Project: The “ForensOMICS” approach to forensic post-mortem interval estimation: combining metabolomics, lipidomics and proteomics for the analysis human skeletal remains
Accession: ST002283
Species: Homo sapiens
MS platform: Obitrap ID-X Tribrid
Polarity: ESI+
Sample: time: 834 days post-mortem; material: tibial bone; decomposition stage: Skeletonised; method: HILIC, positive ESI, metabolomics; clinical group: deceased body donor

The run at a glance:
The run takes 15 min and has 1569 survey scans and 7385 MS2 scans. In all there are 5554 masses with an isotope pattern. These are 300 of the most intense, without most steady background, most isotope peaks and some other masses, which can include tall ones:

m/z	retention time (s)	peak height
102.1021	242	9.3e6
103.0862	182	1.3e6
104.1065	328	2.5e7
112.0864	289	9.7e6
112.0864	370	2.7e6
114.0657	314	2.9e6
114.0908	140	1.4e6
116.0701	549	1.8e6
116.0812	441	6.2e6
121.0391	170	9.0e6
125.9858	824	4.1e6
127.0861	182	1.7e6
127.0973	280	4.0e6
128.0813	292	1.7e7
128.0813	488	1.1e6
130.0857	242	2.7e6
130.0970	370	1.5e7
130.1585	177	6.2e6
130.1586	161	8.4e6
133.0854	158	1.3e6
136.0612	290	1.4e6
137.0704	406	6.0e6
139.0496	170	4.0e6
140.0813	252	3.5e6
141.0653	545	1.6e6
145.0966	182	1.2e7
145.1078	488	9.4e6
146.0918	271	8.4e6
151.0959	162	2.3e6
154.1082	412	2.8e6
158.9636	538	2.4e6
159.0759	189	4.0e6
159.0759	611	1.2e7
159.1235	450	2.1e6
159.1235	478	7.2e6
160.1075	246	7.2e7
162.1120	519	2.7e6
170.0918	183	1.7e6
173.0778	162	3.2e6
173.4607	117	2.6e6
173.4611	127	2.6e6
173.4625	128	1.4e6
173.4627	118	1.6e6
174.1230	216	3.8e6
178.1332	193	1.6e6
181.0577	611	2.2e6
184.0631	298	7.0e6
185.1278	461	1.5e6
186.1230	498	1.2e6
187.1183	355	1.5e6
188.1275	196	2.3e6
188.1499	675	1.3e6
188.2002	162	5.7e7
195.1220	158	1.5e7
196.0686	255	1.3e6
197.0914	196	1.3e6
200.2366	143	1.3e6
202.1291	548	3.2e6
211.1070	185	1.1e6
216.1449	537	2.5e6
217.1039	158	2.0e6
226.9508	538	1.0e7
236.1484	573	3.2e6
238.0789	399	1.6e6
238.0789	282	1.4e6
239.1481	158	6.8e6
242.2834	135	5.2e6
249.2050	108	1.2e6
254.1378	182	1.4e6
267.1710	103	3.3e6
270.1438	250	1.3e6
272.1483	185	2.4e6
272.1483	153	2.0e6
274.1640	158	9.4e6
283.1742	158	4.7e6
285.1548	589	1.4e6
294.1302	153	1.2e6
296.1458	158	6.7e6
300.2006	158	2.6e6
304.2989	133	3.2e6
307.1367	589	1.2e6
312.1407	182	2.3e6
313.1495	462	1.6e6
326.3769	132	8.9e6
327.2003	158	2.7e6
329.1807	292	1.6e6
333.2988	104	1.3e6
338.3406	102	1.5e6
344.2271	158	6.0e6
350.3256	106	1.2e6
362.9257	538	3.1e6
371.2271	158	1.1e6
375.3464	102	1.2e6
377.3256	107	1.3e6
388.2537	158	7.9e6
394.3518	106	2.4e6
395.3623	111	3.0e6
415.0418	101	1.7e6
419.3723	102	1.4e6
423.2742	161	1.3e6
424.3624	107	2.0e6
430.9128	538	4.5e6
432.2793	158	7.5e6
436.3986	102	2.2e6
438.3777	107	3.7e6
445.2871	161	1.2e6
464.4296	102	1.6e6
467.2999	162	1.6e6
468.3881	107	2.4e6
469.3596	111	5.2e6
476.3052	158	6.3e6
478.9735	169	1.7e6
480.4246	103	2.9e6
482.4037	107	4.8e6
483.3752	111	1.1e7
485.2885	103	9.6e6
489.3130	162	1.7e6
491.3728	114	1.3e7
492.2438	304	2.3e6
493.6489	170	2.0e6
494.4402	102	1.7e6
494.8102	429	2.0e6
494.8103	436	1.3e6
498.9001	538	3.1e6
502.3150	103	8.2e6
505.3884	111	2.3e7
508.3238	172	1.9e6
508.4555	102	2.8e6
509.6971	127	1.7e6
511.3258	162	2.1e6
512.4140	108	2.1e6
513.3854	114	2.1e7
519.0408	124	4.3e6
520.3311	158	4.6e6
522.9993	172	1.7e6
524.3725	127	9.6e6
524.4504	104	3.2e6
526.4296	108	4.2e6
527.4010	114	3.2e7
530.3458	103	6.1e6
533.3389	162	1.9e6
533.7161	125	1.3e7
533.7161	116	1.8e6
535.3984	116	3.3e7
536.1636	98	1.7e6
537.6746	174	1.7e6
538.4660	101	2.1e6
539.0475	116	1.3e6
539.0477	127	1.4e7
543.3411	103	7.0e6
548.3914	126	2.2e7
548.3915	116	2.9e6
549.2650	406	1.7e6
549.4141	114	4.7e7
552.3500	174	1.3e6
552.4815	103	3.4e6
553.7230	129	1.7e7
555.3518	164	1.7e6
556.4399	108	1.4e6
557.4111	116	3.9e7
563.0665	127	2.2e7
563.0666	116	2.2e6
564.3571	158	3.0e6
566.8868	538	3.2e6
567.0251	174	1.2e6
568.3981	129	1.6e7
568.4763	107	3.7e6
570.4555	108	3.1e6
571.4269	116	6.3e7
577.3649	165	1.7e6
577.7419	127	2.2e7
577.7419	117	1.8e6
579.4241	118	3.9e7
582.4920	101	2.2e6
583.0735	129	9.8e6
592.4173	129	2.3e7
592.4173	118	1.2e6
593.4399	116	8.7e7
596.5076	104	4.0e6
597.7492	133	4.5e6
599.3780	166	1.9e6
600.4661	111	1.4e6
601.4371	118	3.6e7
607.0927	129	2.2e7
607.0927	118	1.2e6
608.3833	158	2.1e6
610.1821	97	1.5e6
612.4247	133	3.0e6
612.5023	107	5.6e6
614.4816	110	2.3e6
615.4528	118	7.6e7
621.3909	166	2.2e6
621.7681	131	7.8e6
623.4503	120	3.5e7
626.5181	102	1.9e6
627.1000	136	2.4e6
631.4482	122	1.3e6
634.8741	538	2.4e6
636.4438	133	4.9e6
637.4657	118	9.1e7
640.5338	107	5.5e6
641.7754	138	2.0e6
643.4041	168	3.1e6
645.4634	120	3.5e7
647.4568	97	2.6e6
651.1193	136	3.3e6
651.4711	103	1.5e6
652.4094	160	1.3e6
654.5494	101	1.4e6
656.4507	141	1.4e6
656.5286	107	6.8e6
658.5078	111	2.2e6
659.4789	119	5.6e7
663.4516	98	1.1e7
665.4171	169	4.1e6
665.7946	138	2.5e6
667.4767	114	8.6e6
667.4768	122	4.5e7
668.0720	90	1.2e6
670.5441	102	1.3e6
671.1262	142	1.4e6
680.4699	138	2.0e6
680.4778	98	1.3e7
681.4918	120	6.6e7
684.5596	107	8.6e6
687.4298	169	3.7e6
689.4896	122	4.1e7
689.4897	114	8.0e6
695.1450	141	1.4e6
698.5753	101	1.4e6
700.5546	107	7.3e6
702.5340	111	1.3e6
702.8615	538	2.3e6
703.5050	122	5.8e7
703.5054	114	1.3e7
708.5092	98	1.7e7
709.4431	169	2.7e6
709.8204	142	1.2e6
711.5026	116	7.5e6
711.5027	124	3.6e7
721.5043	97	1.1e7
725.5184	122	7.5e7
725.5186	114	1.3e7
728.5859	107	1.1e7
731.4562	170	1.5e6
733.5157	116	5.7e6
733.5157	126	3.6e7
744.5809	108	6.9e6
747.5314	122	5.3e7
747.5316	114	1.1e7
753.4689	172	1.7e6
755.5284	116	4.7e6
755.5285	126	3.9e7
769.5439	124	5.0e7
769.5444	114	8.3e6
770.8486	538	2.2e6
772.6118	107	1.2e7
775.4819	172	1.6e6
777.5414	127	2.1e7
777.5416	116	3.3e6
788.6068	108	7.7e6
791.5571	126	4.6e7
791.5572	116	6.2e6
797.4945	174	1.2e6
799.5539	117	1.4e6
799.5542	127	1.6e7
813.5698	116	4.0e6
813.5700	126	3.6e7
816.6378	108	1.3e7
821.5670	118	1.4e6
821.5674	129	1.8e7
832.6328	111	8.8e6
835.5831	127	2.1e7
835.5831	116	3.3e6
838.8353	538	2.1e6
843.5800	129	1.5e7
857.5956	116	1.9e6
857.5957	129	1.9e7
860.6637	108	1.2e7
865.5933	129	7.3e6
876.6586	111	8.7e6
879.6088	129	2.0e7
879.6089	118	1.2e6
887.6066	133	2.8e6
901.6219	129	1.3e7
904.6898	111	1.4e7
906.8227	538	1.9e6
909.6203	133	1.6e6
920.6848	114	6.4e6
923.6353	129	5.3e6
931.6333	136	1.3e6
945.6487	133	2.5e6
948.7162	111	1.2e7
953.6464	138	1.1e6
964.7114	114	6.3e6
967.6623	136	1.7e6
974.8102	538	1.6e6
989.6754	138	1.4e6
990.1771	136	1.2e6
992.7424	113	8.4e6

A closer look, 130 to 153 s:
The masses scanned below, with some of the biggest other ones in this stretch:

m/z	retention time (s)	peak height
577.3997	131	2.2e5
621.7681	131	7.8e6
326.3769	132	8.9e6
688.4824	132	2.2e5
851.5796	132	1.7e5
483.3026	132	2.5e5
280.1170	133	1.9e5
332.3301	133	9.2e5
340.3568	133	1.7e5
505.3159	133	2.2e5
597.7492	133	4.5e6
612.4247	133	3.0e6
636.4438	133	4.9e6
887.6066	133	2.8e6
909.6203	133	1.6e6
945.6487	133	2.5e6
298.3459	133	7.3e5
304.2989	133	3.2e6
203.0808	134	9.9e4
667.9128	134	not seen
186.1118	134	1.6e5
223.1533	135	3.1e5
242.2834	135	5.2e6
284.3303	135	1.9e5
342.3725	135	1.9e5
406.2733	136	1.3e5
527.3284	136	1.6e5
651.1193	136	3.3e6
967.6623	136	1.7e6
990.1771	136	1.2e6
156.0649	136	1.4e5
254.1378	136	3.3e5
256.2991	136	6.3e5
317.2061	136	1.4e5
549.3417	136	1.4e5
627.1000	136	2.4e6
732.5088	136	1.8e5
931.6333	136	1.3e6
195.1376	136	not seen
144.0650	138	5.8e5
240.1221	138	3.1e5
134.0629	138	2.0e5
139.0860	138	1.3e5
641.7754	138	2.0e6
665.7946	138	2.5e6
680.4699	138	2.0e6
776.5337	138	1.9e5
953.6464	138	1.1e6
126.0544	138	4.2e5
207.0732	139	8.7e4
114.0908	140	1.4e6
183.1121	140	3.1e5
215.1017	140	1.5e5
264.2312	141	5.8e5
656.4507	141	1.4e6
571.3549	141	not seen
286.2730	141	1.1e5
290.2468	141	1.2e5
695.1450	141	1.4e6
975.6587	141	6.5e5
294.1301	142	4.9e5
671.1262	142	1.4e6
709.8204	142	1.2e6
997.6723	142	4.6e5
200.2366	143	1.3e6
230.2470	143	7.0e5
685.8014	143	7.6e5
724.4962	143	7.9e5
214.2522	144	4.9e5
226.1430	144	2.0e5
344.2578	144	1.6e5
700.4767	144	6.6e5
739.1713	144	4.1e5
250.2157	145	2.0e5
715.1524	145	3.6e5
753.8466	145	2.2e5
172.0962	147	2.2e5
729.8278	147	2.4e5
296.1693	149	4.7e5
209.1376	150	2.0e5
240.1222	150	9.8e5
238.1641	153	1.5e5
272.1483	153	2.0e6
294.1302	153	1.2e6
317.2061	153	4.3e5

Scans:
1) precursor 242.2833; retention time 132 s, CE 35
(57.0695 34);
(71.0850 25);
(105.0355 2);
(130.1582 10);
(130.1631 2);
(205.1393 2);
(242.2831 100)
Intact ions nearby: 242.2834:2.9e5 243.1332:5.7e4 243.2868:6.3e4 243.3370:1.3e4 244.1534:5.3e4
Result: Peaks explained: 130.1582 C8H20N+, 71.0850 C5H11+, 57.0695 C4H9+. The ion is C16H36N+. Confidence 1.00. Class: Organonitrogen compounds.

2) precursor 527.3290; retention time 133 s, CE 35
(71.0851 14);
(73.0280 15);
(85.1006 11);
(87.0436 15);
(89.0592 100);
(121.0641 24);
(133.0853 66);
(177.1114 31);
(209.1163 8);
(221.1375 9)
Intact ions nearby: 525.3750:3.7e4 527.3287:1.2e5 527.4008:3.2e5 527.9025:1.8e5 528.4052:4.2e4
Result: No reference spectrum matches. No confident formula. The spectrum may be mixed.

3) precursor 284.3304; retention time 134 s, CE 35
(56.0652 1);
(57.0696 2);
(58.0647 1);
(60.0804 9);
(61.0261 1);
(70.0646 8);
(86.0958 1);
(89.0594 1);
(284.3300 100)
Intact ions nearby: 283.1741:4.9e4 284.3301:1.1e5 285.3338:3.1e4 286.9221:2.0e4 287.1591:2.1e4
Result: Fragment formulas: 60.0804 C3H10N+, 58.0647 C3H8N+, 57.0696 C4H9+. Tentatively cetrimonium, CCCCCCCCCCCCCCCC[N+](C)(C)C or a related isomer (C19H42N, [M]+). Confidence 0.54.

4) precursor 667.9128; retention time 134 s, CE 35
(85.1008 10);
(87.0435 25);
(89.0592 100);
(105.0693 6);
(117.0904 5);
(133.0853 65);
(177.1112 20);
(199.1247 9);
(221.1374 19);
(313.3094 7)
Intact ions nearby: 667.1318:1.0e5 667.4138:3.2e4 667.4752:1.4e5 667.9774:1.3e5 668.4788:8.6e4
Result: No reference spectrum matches. No confident formula.

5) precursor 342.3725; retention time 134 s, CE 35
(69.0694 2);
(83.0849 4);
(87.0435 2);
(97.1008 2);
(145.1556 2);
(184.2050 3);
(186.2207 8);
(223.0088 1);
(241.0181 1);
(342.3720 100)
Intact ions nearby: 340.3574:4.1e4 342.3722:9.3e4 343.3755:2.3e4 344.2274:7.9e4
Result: Ion C22H48NO+, likely [M]+ of C22H48NO; structure open. Confidence 0.77.
Ranked candidates for C22H48NO [M]+:
  CCCCCCCCCC[N+](C)(C)CCCCCCCCCCO (in silico), p=0.06
  decyl-(2-hydroxydecyl)-dimethylazanium, CCCCCCCCCC[N+](C)(C)CC(O)CCCCCCCC, p=0.04
  other, p=0.90

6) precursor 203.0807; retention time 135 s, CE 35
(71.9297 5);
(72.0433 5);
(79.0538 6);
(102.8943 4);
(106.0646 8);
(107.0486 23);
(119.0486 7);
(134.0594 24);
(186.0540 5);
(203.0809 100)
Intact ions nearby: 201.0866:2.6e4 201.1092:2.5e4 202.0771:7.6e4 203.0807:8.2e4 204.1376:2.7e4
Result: Assigned ions: 134.0594 C8H8NO+, 119.0486 C8H7O+, 107.0486 C7H7O+, 106.0646 C7H8N+. Ion C11H11N2O2+, likely [M+H]+ of C11H10N2O2; structure open. Confidence 0.90.
Ranked candidates for C11H10N2O2 [M+H]+:
  4-[(4-hydroxyphenyl)methylidene]-2-methyl-1H-imidazol-5-one, CC1=NC(=Cc2ccc(O)cc2)C(=O)N1, p=0.49
  4-[(4-hydroxyphenyl)methylidene]-3-methyl-1H-pyrazol-5-one, CC1=NNC(=O)C1=Cc1ccc(O)cc1, p=0.04
  other, p=0.47

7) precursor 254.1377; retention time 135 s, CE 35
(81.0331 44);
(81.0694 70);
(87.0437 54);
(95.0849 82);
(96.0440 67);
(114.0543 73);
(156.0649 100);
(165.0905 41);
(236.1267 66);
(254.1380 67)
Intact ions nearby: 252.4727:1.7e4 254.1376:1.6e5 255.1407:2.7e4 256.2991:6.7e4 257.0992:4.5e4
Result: Fragment formulas: 156.0649 C7H10NO3+, 95.0849 C7H11+. The ion is C13H20NO4+. Confidence 1.00.

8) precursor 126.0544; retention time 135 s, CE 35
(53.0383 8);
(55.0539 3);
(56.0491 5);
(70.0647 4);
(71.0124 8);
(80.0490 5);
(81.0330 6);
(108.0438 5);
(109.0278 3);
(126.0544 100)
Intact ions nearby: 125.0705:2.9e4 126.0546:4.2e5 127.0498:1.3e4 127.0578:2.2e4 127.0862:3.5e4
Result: Fragment formulas: 81.0330 C5H5O+, 71.0124 C3H3O2+, 56.0491 C3H6N+, 53.0383 C4H5+. The ion is C6H8NO2+. Confidence 1.00.

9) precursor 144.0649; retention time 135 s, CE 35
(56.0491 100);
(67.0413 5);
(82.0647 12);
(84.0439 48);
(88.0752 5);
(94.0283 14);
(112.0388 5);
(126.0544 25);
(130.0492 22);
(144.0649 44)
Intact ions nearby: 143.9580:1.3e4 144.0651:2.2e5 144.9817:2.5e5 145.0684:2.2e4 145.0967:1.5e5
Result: Fragments: 84.0439 C4H6NO+, 56.0491 C3H6N+. Ion C6H10NO3+, likely [M+H]+ of C6H9NO3; structure open. Confidence 0.96.

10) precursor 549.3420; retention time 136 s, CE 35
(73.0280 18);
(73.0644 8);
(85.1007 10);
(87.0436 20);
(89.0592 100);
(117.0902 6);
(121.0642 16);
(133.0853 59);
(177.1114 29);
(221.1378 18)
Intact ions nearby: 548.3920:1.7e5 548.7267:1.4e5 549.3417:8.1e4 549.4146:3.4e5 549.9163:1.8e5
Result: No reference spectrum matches. Ranked ion formulas (unconfirmed): C31H49O8+, score 0.15. The spectrum may be mixed.

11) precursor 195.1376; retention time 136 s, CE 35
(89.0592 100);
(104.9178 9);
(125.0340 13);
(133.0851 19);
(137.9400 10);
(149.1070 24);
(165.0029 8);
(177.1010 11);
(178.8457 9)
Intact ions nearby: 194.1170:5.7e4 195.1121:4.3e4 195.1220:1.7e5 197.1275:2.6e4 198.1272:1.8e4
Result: Ion C12H19O2+, likely [M+H]+ of C12H18O2; structure open. Confidence 0.73.
Ranked candidates for C12H18O2 [M+H]+:
  C=C(C)C1CC=C(C)C(OC(C)=O)C1, p=0.31
  Myrtenyl acetate, CC(=O)OCC1=CCC2CC1C2(C)C, p=0.09
  (4-prop-1-en-2-ylcyclohexen-1-yl)methyl acetate, C=C(C)C1CC=C(COC(C)=O)CC1, p=0.03
  other, p=0.57

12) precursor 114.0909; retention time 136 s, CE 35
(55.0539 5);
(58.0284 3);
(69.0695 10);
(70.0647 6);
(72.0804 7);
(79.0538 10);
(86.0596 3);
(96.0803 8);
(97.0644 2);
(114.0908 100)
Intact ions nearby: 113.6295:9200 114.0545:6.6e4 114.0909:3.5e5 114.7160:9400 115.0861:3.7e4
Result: Fragments: 96.0803 C6H10N+, 79.0538 C6H7+, 72.0804 C4H10N+, 69.0695 C5H9+. The ion is C6H12NO+. Confidence 1.00.

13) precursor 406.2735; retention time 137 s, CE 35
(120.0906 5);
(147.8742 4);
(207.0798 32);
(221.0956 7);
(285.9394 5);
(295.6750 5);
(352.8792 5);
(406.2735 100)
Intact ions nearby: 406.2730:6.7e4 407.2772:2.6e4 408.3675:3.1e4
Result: Best ion formula, uncertain: C21H38N2NaO4+. What was isolated is the M+1 isotope of that ion.

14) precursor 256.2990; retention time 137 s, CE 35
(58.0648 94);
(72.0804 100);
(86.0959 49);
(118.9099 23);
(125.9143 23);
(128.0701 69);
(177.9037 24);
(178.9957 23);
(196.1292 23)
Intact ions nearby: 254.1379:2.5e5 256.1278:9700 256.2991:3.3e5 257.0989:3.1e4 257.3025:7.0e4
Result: Peaks explained: 86.0959 C5H12N+, 72.0804 C4H10N+, 58.0648 C3H8N+. Best ion formula, uncertain: C17H38N+. Confidence 0.85. Class: Organonitrogen compounds.

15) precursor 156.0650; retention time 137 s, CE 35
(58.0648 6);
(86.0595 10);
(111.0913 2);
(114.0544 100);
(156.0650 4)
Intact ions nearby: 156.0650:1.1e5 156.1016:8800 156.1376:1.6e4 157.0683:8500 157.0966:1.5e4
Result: Appears at about the same time as scan 7, which has this ion among its fragments, so it may be a piece broken off in the ion source. Going by this scan only: Assigned ions: 114.0544 C5H8NO2+, 86.0595 C4H8NO+, 58.0648 C3H8N+. The ion is C7H10NO3+. Confidence 0.99.

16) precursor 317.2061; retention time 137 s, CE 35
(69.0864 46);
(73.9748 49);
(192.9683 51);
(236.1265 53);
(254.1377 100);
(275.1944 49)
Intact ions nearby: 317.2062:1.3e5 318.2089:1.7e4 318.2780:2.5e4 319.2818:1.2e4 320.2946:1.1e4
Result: Best ion formula, uncertain: C15H29N2O5+. A better scan would help confirm this. Confidence 0.78.

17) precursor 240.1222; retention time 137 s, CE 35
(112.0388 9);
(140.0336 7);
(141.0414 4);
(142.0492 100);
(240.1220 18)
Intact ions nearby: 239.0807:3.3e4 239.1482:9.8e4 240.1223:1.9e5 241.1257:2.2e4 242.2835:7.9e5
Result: Fragment formulas: 142.0492 C6H8NO3+, 140.0336 C6H6NO3+, 112.0388 C5H6NO2+. [M+H]+, C12H17NO4, Cc1cc2c(c(=O)[nH]1)OC(C(O)CC(C)C)O2, Dihydroisoflavipucine [level 2]. Belongs to Organoheterocyclic compounds / Pyridines and derivatives.

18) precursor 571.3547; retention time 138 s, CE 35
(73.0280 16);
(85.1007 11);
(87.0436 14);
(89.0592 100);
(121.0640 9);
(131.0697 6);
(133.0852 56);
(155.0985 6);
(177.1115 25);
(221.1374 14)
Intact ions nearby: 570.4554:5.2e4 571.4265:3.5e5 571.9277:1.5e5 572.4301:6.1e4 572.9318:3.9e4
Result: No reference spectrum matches. No confident formula.

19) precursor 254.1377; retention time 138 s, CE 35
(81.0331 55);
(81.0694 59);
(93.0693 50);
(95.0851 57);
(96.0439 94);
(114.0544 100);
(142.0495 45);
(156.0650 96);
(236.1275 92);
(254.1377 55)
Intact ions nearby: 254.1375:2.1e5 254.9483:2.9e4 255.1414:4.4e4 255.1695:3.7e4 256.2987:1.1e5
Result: Assigned product ions: 236.1275 C13H18NO3+, 156.0650 C7H10NO3+, 114.0544 C5H8NO2+, 96.0439 C5H6NO+, 95.0851 C7H11+, 81.0694 C6H9+. The ion is C13H20NO4+. Confidence 1.00.

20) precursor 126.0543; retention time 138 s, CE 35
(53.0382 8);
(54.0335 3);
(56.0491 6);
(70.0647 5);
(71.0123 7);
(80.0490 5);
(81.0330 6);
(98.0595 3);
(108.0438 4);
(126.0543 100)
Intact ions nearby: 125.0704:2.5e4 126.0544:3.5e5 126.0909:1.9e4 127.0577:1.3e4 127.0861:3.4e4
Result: Assigned ions: 71.0123 C3H3O2+, 53.0382 C4H5+. The ion is C6H8NO2+. May be an in-source fragment. Confidence 1.00.

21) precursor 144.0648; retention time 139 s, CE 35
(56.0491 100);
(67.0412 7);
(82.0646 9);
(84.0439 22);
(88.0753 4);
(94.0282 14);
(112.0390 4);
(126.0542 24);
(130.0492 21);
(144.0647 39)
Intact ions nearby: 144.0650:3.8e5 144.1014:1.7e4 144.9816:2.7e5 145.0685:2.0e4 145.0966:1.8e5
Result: Fragment formulas: 126.0542 C6H8NO2+, 84.0439 C4H6NO+, 56.0491 C3H6N+. Ion C6H10NO3+, likely [M+H]+ of C6H9NO3; structure open. Confidence 0.96.

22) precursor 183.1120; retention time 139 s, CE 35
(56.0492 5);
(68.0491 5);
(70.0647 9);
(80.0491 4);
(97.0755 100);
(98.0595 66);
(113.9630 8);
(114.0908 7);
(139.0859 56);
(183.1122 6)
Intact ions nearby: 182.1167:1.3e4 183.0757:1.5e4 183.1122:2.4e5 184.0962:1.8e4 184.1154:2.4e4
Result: Assigned product ions: 98.0595 C5H8NO+, 97.0755 C5H9N2+. The ion is C9H15N2O2+. Confidence 0.98.

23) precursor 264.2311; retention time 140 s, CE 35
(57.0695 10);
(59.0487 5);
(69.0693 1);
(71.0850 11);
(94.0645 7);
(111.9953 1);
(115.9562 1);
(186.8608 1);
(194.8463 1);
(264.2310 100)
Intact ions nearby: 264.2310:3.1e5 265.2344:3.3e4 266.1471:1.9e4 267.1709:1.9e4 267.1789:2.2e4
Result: Fragments: 94.0645 C6H8N+, 71.0850 C5H11+, 59.0487 C3H7O+, 57.0695 C4H9+. The ion is C17H30NO+. Confidence 0.95.

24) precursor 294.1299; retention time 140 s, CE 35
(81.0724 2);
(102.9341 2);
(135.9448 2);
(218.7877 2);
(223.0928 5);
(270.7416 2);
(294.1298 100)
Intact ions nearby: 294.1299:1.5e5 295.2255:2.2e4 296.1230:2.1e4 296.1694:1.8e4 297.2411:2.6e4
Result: Best ion formula, uncertain: C13H21NNaO5+. A better scan would help confirm this.

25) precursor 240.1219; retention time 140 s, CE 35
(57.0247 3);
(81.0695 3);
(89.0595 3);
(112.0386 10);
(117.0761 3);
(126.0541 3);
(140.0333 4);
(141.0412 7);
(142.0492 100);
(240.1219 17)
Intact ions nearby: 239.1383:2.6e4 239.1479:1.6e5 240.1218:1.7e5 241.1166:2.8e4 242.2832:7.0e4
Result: Fragment formulas: 142.0492 C6H8NO3+, 140.0333 C6H6NO3+, 112.0386 C5H6NO2+, 81.0695 C6H9+. C12H17NO4, seen as [M+H]+. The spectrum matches Dihydroisoflavipucine, Cc1cc2c(c(=O)[nH]1)OC(C(O)CC(C)C)O2 (MSI level 2). Compound class: Organoheterocyclic compounds / Pyridines and derivatives.

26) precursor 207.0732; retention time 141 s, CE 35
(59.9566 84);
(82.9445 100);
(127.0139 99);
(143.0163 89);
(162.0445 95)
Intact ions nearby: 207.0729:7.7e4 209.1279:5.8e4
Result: Best ion formula, uncertain: C8H12N2NaO3+. Some main peaks are unassigned, so the spectrum may be mixed.

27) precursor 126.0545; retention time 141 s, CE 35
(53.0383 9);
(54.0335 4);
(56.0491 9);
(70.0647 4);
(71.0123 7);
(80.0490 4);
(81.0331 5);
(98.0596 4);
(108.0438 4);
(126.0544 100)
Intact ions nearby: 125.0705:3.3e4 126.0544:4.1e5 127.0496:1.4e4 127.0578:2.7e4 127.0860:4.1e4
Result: Assigned ions: 71.0123 C3H3O2+, 56.0491 C3H6N+, 53.0383 C4H5+. The ion is C6H8NO2+. May be an in-source fragment. Confidence 1.00.

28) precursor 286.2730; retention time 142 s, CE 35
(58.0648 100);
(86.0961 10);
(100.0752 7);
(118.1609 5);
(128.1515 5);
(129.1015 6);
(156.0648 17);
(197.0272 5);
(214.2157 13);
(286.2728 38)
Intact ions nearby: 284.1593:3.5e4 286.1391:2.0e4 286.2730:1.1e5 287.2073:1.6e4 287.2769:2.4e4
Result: Assigned ions: 214.2157 C13H28NO+, 100.0752 C5H10NO+, 86.0961 C5H12N+, 58.0648 C3H8N+. The ion is C17H36NO2+. Confidence 0.97.

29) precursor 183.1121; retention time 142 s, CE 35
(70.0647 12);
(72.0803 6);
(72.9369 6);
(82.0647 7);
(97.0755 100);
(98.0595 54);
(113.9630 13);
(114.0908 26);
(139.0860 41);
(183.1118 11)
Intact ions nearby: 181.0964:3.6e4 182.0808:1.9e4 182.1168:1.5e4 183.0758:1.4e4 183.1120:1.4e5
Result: Fragment formulas: 139.0860 C7H11N2O+, 114.0908 C6H12NO+, 98.0595 C5H8NO+, 97.0755 C5H9N2+. The ion is C9H15N2O2+. Confidence 0.98.

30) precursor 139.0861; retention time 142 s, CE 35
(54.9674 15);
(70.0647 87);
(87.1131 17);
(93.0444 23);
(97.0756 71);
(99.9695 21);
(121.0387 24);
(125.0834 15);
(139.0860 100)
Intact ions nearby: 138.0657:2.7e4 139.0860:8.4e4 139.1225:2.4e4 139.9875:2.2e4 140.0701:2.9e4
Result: Assigned product ions: 97.0756 C5H9N2+, 93.0444 C5H5N2+, 70.0647 C4H8N+. The ion is C7H11N2O+. Confidence 0.95.

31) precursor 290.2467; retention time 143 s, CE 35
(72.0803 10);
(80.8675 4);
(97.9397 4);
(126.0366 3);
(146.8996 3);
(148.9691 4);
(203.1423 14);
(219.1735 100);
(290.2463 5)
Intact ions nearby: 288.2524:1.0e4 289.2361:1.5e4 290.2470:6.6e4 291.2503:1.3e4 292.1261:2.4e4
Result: Peaks explained: 219.1735 C15H23O+, 203.1423 C14H19O+, 72.0803 C4H10N+. The ion is C19H32NO+. Confidence 0.99. Class: Benzene and substituted derivatives.

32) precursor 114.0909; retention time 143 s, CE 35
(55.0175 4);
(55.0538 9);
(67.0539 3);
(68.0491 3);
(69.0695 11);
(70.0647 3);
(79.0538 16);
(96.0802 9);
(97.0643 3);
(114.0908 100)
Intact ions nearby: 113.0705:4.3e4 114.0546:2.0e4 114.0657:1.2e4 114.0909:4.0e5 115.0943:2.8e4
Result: Assigned ions: 96.0802 C6H10N+, 79.0538 C6H7+, 69.0695 C5H9+, 55.0538 C4H7+. The ion is C6H12NO+. Confidence 1.00.

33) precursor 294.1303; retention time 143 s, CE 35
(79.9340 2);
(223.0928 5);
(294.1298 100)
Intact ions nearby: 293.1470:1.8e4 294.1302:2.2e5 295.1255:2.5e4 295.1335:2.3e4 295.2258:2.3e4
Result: Best ion formula, uncertain: C13H21NNaO5+. A better scan would help confirm this. Confidence 0.70.

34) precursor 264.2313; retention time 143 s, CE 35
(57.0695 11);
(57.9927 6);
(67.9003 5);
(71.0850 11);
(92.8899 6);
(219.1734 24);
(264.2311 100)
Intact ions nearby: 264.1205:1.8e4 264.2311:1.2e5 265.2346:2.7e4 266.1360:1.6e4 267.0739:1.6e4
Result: Assigned ions: 219.1734 C15H23O+, 71.0850 C5H11+, 57.0695 C4H9+. Best ion formula, uncertain: C17H30NO+. Confidence 0.69.

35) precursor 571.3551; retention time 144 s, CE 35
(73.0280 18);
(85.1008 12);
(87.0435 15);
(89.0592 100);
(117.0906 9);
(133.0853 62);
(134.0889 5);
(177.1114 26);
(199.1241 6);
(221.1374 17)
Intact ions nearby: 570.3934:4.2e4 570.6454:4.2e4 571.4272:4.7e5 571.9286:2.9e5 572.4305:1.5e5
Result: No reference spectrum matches. Ranked ion formulas (unconfirmed): C29H51N2O9+, score 0.09.

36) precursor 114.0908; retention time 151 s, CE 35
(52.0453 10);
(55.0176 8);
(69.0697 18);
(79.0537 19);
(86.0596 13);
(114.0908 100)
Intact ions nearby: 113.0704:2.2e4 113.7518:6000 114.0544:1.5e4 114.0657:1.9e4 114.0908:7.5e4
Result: Ion C6H12NO+, likely [M+H]+ of C6H11NO; structure open. Confidence 0.83.

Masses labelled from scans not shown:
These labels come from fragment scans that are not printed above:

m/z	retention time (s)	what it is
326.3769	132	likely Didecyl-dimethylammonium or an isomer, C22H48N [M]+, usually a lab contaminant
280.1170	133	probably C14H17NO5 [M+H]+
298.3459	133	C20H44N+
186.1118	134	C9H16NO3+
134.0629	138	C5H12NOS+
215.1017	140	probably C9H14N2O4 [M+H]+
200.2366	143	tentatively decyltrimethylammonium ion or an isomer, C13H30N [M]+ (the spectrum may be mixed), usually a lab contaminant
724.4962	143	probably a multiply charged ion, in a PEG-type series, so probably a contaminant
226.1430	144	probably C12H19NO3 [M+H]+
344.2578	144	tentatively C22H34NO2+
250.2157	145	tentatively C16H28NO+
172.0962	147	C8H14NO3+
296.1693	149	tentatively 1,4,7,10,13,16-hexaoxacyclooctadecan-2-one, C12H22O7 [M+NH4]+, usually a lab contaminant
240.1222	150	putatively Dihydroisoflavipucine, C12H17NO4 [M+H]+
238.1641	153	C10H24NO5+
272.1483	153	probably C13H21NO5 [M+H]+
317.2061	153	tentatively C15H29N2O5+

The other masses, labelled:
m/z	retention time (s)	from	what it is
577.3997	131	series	probably a PEG-type polymer or detergent, one of a series 44.026 Da apart in neutral mass
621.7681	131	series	probably a PEG-type polymer or detergent, one of a series 44.026 Da apart in neutral mass
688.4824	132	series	probably a PEG-type polymer or detergent, one of a series 44.026 Da apart in neutral mass
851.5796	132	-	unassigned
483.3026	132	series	probably a PEG-type polymer or detergent, one of a series 44.026 Da apart in neutral mass
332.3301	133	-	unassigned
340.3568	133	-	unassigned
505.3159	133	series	probably a PEG-type polymer or detergent, one of a series 44.026 Da apart in neutral mass
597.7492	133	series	probably a PEG-type polymer or detergent, one of a series 44.026 Da apart in neutral mass
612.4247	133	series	probably a PEG-type polymer or detergent, one of a series 44.026 Da apart in neutral mass
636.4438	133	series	probably a PEG-type polymer or detergent, one of a series 44.026 Da apart in neutral mass
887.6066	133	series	probably a PEG-type polymer or detergent, one of a series 44.026 Da apart in neutral mass
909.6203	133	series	probably a PEG-type polymer or detergent, one of a series 44.026 Da apart in neutral mass
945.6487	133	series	probably a PEG-type polymer or detergent, one of a series 44.026 Da apart in neutral mass
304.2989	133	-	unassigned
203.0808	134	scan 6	probably C11H10N2O2 [M+H]+
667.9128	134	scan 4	unassigned
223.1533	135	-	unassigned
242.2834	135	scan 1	C16H36N+
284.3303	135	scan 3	tentatively cetrimonium or an isomer, C19H42N [M]+, usually a lab contaminant
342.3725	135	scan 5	probably C22H48NO [M]+
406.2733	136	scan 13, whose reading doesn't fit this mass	unassigned
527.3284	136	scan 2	unassigned
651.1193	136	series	probably a PEG-type polymer or detergent, one of a series 44.026 Da apart in neutral mass
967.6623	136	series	probably a PEG-type polymer or detergent, one of a series 44.026 Da apart in neutral mass
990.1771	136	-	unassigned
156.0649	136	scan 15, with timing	C7H10NO3+, probably an in-source fragment of the molecule that gives 254.1378 (C13H20NO4+)
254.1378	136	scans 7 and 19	C13H20NO4+
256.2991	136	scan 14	tentatively C17H38N+
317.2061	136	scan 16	tentatively C15H29N2O5+
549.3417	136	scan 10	unassigned
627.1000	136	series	probably a PEG-type polymer or detergent, one of a series 44.026 Da apart in neutral mass
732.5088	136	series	probably a PEG-type polymer or detergent, one of a series 44.026 Da apart in neutral mass
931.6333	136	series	probably a PEG-type polymer or detergent, one of a series 44.026 Da apart in neutral mass
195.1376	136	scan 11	probably C12H18O2 [M+H]+ (not in the survey scan, so doubtful)
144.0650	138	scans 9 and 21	probably C6H9NO3 [M+H]+
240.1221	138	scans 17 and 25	putatively Dihydroisoflavipucine, C12H17NO4 [M+H]+
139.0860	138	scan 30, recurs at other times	C7H11N2O+ (perhaps background, or a peak's tail)
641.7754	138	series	probably a PEG-type polymer or detergent, one of a series 44.026 Da apart in neutral mass
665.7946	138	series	probably a PEG-type polymer or detergent, one of a series 44.026 Da apart in neutral mass
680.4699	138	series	probably a PEG-type polymer or detergent, one of a series 44.026 Da apart in neutral mass
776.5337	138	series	probably a PEG-type polymer or detergent, one of a series 44.026 Da apart in neutral mass
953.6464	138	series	probably a PEG-type polymer or detergent, one of a series 44.026 Da apart in neutral mass
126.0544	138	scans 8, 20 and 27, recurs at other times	C6H8NO2+ (perhaps background, or a peak's tail)
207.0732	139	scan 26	tentatively C8H12N2NaO3+ (the spectrum may be mixed)
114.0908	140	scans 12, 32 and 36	probably C6H11NO [M+H]+
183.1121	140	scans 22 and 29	C9H15N2O2+
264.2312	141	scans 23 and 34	C17H30NO+
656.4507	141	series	probably a PEG-type polymer or detergent, one of a series 44.026 Da apart in neutral mass
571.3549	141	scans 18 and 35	unassigned
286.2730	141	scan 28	C17H36NO2+
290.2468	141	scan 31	C19H32NO+
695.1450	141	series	probably a PEG-type polymer or detergent, one of a series 44.026 Da apart in neutral mass
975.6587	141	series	probably a PEG-type polymer or detergent, one of a series 44.026 Da apart in neutral mass
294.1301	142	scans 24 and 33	tentatively C13H21NNaO5+
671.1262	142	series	probably a PEG-type polymer or detergent, one of a series 44.026 Da apart in neutral mass
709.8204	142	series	probably a PEG-type polymer or detergent, one of a series 44.026 Da apart in neutral mass
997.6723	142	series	probably a PEG-type polymer or detergent, one of a series 44.026 Da apart in neutral mass
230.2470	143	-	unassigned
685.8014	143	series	probably a PEG-type polymer or detergent, one of a series 44.026 Da apart in neutral mass
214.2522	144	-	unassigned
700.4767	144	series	probably a PEG-type polymer or detergent, one of a series 44.026 Da apart in neutral mass
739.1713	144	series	probably a PEG-type polymer or detergent, one of a series 44.026 Da apart in neutral mass
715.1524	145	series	probably a PEG-type polymer or detergent, one of a series 44.026 Da apart in neutral mass
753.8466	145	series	probably a PEG-type polymer or detergent, one of a series 44.026 Da apart in neutral mass
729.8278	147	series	probably a PEG-type polymer or detergent, one of a series 44.026 Da apart in neutral mass
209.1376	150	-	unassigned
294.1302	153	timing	probably [M+Na]+ of the molecule that gives 272.1483 (C13H21NO5)

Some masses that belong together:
- At 153 s, 2 masses probably come from one molecule, C13H21NO5: 272.1483 [M+H]+ and 294.1302 [M+Na]+.